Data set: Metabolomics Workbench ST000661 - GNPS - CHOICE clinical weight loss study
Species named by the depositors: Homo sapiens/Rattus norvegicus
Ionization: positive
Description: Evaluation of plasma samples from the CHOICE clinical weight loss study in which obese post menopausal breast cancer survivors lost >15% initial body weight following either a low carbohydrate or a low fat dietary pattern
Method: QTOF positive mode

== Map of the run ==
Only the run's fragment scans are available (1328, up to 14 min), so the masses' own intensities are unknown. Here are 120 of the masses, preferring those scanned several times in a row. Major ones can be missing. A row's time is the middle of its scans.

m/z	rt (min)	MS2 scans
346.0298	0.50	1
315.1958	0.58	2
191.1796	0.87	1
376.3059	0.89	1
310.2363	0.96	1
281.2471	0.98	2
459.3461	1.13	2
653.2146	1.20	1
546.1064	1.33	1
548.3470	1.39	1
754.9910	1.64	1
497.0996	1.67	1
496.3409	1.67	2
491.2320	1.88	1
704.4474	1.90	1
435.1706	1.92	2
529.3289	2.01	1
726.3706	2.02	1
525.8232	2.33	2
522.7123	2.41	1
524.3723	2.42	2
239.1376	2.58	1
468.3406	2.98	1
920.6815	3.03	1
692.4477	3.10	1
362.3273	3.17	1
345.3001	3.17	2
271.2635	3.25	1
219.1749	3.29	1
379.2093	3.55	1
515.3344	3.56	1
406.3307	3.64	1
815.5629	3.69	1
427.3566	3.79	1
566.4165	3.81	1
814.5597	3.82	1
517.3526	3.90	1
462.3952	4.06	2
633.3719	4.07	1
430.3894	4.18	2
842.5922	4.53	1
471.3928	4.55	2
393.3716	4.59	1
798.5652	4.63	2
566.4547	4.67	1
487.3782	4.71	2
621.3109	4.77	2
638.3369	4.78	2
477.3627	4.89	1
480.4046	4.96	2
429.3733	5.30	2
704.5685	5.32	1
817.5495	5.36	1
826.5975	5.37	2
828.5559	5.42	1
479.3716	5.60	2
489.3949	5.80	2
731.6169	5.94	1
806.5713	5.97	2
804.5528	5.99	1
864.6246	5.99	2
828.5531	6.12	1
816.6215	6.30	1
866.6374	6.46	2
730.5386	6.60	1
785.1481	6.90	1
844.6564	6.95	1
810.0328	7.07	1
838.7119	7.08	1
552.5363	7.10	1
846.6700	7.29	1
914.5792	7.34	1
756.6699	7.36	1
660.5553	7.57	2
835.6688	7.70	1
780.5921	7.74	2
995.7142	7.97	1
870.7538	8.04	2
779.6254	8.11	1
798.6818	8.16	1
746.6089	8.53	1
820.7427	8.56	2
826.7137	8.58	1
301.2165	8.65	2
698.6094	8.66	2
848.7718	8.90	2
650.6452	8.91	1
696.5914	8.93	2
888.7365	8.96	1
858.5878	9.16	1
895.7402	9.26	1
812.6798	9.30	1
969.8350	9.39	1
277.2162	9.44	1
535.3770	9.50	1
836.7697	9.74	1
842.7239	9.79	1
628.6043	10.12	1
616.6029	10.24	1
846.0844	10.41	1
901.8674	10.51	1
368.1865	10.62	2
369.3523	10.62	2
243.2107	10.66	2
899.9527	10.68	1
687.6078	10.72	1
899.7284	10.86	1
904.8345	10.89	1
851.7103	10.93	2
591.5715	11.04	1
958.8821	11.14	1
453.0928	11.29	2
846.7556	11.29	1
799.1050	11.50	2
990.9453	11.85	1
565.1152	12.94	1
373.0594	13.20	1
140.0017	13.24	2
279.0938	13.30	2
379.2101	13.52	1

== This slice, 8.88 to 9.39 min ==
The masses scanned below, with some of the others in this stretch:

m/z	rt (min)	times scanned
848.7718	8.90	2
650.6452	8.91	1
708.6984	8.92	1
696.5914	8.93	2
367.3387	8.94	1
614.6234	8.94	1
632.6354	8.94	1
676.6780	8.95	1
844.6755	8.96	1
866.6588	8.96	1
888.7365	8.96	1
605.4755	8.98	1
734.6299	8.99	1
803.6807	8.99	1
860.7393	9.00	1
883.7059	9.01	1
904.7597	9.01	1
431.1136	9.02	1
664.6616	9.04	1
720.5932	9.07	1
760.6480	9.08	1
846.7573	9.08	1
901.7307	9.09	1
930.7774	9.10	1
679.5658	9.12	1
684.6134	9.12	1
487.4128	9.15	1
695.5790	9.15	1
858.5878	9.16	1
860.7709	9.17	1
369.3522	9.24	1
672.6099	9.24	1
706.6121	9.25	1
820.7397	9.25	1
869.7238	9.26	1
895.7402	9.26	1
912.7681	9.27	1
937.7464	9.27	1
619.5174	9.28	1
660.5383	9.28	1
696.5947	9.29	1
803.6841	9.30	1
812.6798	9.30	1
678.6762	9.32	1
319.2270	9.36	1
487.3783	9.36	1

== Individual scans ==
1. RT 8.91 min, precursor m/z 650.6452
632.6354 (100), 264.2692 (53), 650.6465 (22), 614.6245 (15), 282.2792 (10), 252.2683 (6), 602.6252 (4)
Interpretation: [M+H]+ of Cer 18:1;O2/24:0, C42H83NO3 (rule-based lipid annotation).
Peak formulas, by exact mass: 252.2683: C17H34N+; 264.2692: C18H34N+; 282.2792: C18H36NO+; 614.6245: C42H80NO+; 632.6354: C42H82NO2+; 650.6465: precursor

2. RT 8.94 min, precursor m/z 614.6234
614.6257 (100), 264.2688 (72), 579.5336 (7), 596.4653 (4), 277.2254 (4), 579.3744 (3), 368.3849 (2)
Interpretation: Appears at about the same time as scan 1, and together they fit one molecule, C42H83NO3, as [M+H]+ there and [M+H-2H2O]+ here. That would make the ion C42H80NO+.
Peak formulas, by exact mass: 264.2688: C18H34N+; 614.6257: precursor

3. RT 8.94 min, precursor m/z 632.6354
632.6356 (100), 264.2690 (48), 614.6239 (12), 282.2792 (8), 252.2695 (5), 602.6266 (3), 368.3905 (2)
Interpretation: Comes out with scan 1, and together they fit one molecule, C42H83NO3, as [M+H]+ there and [M+H-H2O]+ here. The ion is then C42H82NO2+.
Peak formulas, by exact mass: 252.2695: C17H34N+; 264.2690: C18H34N+; 282.2792: C18H36NO+; 602.6266: C41H80NO+; 614.6239: C42H80NO+; 632.6356: precursor

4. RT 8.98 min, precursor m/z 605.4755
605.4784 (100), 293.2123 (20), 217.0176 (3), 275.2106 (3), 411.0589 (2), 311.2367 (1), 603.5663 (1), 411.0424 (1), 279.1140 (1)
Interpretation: Best ion formula, uncertain: C37H65O6+. A better scan would help confirm this. (p = 0.73).
Peak formulas, by exact mass: 293.2123: C18H29O3+; 311.2367: C22H31O+; 605.4784: precursor

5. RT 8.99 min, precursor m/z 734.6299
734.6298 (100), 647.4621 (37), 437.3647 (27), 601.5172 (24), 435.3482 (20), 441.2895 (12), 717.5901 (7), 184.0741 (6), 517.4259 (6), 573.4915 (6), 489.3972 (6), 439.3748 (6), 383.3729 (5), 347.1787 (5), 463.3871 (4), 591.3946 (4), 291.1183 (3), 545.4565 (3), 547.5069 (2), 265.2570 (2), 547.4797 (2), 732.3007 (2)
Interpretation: Level 3: TG 42:3 | C45H80O6 | [M+NH4]+.
Peak formulas, by exact mass: 435.3482: C27H47O4+; 437.3647: C27H49O4+; 489.3972: C31H53O4+; 517.4259: C33H57O4+; 545.4565: C35H61O4+; 547.5069: C36H67O3+; 573.4915: C37H65O4+; 601.5172: C39H69O4+; 734.6298: precursor

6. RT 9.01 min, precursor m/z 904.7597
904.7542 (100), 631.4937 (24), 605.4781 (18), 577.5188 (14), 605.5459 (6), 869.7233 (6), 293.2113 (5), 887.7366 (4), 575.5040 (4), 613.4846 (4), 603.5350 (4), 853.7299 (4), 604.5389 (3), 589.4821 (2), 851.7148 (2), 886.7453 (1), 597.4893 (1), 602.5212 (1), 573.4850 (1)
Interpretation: C55H98O8, [M+NH4]+: TG 52:4;O2 or an isomer (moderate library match). (triacylglycerol).
Peak formulas, by exact mass: 293.2113: C18H29O3+; 577.5188: C37H69O4+; 589.4821: C37H65O5+; 603.5350: C39H71O4+; 605.4781: C37H65O6+; 631.4937: C39H67O6+; 851.7148: C55H95O6+; 904.7542: precursor

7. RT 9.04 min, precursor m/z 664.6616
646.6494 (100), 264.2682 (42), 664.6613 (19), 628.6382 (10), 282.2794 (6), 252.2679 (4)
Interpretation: Level 3: Cer 18:1;O2/25:0 | C43H85NO3 | [M+H]+. Double-bond positions are not determined.
Peak formulas, by exact mass: 264.2682: C18H34N+; 282.2794: C18H36NO+; 628.6382: C43H82NO+; 646.6494: C43H84NO2+; 664.6613: precursor

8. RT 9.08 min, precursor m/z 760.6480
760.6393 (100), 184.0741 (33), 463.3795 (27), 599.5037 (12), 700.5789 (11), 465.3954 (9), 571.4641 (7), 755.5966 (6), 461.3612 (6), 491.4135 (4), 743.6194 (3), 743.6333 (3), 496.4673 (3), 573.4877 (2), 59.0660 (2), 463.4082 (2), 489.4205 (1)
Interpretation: [M+NH4]+ of TG 44:4, C47H82O6 (rule-based lipid annotation).
Peak formulas, by exact mass: 461.3612: C29H49O4+; 463.3795: C29H51O4+; 465.3954: C29H53O4+; 573.4877: C37H65O4+; 599.5037: C39H67O4+; 743.6194: C47H83O6+; 760.6393: precursor

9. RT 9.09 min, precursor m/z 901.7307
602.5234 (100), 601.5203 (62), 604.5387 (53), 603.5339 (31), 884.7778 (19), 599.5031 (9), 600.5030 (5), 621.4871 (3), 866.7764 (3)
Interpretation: Best ion formula, uncertain: C57H98NaO6+.

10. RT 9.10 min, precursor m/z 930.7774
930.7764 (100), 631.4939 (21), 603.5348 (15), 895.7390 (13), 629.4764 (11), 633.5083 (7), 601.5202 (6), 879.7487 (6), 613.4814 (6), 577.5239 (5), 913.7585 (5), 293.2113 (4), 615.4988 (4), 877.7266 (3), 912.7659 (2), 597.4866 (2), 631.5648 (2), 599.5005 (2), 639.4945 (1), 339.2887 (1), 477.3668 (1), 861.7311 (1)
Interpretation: Ion formula C57H104NO8+; adduct and structure open. (p = 0.99). Likely class: Glycerolipids.
Peak formulas, by exact mass: 293.2113: C18H29O3+; 339.2887: C21H39O3+; 577.5239: C40H67NO+•; 597.4866: C39H65O4+; 599.5005: C39H67O4+; 601.5202: C39H69O4+; 603.5348: C39H71O4+; 613.4814: C39H65O5+; 615.4988: C39H67O5+; 629.4764: C39H65O6+; 631.4939: C39H67O6+; 631.5648: C41H75O4+; 633.5083: C39H69O6+; 877.7266: C57H97O6+; 895.7390: C57H99O7+; 912.7659: C57H102NO7+; 930.7764: precursor

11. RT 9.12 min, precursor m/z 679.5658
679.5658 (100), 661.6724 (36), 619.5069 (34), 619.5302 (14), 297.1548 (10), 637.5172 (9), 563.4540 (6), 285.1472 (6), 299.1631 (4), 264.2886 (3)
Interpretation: Likely inorganic or metal-containing ion. (p = 0.65)

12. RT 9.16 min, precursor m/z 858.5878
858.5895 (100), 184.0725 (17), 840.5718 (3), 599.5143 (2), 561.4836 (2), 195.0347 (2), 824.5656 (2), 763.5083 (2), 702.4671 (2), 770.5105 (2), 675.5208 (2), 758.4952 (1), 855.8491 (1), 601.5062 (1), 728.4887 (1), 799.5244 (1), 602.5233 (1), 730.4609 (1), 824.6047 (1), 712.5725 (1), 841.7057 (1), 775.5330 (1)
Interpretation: Likely formula C46H84NO11P ([M+H]+, ion C46H85NO11P+). (p = 0.73).
Possible structures for C46H84NO11P [M+H]+ (probability): 0.07 CCCCCCCCCCCCCCCCCC(=O)OCC(COP(=O)([O-])OCC[N+](C)(C)C)OC(=O)CCCC=CCC1C2CC(OO2)C1C=CC(O)CCCCC; 0.93 other
Peak formulas, by exact mass: 184.0725: C5H15NO4P+; 599.5143: C36H72O4P+; 601.5062: C35H69O7+; 675.5208: C41H71O7+; 702.4671: C37H69NO9P+; 712.5725: C41H78NO8+; 728.4887: C39H71NO9P+; 758.4952: C40H73NO10P+; 763.5083: C40H76O11P+; 770.5105: C45H73NO7P+; 840.5718: C46H83NO10P+; 858.5895: precursor

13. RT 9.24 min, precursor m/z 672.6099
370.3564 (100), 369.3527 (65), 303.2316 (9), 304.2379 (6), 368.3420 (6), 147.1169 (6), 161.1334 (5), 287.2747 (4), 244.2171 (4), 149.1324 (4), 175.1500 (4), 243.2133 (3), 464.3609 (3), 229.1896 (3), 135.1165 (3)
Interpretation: Small ions: 161.1334 C12H17+, 147.1169 C11H15+. No formula scored well. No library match.

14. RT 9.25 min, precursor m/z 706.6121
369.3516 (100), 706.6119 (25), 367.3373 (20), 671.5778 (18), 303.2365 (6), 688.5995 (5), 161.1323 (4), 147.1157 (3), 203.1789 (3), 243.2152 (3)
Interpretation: [M+NH4]+ of CE 20:4;O, C47H76O3. (p = 0.98).
Peak formulas, by exact mass: 367.3373: C27H43+; 369.3516: C27H45+; 671.5778: C47H75O2+; 688.5995: C47H78NO2+; 706.6119: precursor

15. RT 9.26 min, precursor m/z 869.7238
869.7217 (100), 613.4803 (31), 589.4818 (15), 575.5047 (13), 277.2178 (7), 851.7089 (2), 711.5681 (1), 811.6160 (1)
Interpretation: Best ion formula, uncertain: C55H97O7+.
Peak formulas, by exact mass: 277.2178: C18H29O2+; 575.5047: C37H67O4+; 589.4818: C37H65O5+; 613.4803: C39H65O5+; 851.7089: C55H95O6+; 869.7217: precursor

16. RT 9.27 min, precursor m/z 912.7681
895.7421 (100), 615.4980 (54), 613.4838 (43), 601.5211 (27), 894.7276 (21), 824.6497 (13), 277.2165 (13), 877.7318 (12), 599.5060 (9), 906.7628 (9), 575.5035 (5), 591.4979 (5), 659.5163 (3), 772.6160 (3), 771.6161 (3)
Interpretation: Best ion formula, uncertain: C57H102NO7+.
Peak formulas, by exact mass: 277.2165: C18H29O2+; 575.5035: C37H67O4+; 591.4979: C37H67O5+; 599.5060: C39H67O4+; 601.5211: C39H69O4+; 613.4838: C39H65O5+; 615.4980: C39H67O5+; 824.6497: C52H88O7+•; 877.7318: C57H97O6+; 894.7276: C57H98O7+•; 895.7421: C57H99O7+

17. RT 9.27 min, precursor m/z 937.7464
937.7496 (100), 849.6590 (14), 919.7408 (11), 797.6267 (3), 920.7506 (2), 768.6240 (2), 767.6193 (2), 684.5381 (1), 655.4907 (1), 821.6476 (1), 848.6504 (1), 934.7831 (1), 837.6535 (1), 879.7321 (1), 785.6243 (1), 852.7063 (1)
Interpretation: Best ion formula, uncertain: C57H102NaO8+.
Peak formulas, by exact mass: 785.6243: C47H86NaO7+; 849.6590: C52H90NaO7+; 919.7408: C57H100NaO7+; 937.7496: precursor

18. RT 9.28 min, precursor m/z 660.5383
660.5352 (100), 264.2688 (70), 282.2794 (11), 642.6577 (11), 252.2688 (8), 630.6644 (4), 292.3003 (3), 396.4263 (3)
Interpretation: Ranked ion formulas (unconfirmed): C44H70NO3+ 0.15. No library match.

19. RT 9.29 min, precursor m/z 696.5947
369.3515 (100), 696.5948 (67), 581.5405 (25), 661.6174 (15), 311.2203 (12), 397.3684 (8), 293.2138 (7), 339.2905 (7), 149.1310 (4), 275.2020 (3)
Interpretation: Best ion formula, uncertain: C45H78NO4+. (p = 0.83). Likely class: Steroids and steroid derivatives.
Peak formulas, by exact mass: 311.2203: C18H31O4+; 339.2905: C21H39O3+; 369.3515: C27H45+; 397.3684: C25H49O3+; 696.5948: precursor

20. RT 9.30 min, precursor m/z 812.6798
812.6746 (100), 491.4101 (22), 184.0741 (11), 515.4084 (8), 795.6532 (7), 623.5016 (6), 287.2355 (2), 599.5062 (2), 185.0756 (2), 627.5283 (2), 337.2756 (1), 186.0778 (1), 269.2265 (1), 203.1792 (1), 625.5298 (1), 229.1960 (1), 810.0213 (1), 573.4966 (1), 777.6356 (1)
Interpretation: Level 3: TG 48:6 | C51H86O6 | [M+NH4]+.
Peak formulas, by exact mass: 203.1792: C15H23+; 229.1960: C17H25+; 269.2265: C20H29+; 287.2355: C20H31O+; 337.2756: C21H37O3+; 491.4101: C31H55O4+; 515.4084: C33H55O4+; 599.5062: C39H67O4+; 623.5016: C41H67O4+; 795.6532: C51H87O6+; 812.6746: precursor

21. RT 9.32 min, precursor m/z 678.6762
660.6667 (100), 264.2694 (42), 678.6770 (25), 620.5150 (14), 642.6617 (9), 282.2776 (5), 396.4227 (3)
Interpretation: The fragments point to ceramide: Cer 18:1;O2/26:0, C44H87NO3, [M+H]+.
Peak formulas, by exact mass: 264.2694: C18H34N+; 660.6667: C44H86NO2+; 678.6770: precursor

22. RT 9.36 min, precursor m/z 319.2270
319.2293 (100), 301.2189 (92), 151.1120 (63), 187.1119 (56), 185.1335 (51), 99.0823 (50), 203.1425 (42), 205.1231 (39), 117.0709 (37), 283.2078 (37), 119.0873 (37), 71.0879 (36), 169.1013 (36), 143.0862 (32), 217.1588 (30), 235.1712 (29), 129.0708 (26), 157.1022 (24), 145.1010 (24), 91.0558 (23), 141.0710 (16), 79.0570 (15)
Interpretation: Ion formula C20H31O3+; adduct and structure open. (p = 1.00).
Peak formulas, by exact mass: 117.0709: C9H9+; 129.0708: C10H9+; 141.0710: C11H9+; 143.0862: C11H11+; 145.1010: C11H13+; 151.1120: C10H15O+; 157.1022: C12H13+; 169.1013: C13H13+; 185.1335: C14H17+; 187.1119: C13H15O+; 203.1425: C14H19O+; 205.1231: C13H17O2+; 217.1588: C15H21O+; 319.2293: precursor

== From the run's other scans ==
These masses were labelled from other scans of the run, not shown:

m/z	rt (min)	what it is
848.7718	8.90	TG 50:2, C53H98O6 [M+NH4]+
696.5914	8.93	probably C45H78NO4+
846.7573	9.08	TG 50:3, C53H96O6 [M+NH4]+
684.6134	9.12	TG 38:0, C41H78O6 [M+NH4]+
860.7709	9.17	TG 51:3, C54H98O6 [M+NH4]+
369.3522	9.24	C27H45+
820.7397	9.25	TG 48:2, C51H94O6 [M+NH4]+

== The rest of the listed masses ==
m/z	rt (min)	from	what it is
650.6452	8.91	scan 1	Cer 18:1;O2/24:0, C42H83NO3 [M+H]+
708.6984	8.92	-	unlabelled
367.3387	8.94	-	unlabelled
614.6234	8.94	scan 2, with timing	probably [M+H-2H2O]+ of the molecule that gives 650.6452 (Cer 18:1;O2/24:0)
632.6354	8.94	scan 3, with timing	probably [M+H-H2O]+ of the molecule that gives 650.6452 (Cer 18:1;O2/24:0)
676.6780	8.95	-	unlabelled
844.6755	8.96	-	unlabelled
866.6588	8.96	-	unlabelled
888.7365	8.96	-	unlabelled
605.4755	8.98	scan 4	tentatively C37H65O6+
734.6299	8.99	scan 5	TG 42:3, C45H80O6 [M+NH4]+
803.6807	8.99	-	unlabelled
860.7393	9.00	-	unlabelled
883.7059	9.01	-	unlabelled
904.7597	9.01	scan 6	tentatively TG 52:4;O2 or an isomer, C55H98O8 [M+NH4]+
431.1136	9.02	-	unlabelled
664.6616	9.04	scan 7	Cer 18:1;O2/25:0, C43H85NO3 [M+H]+
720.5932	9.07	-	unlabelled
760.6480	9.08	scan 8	TG 44:4, C47H82O6 [M+NH4]+
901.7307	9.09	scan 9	tentatively C57H98NaO6+
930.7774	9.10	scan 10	C57H104NO8+
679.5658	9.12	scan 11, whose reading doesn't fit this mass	unlabelled
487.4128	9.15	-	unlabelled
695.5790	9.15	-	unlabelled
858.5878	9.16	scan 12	probably C46H84NO11P [M+H]+
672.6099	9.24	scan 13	unlabelled
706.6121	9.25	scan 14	CE 20:4;O, C47H76O3 [M+NH4]+
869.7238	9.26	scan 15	tentatively C55H97O7+
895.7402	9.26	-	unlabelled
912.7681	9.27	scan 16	tentatively C57H102NO7+
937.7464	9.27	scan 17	tentatively C57H102NaO8+
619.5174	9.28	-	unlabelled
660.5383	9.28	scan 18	unlabelled
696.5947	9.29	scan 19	tentatively C45H78NO4+
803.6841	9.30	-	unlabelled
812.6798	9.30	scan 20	TG 48:6, C51H86O6 [M+NH4]+
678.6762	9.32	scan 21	Cer 18:1;O2/26:0, C44H87NO3 [M+H]+
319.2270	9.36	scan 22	C20H31O3+
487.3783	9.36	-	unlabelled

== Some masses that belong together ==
- At 8.91 min, 3 masses probably come from one molecule, Cer 18:1;O2/24:0 (C42H83NO3): 650.6452 [M+H]+, 632.6354 [M+H-H2O]+ and 614.6234 [M+H-2H2O]+.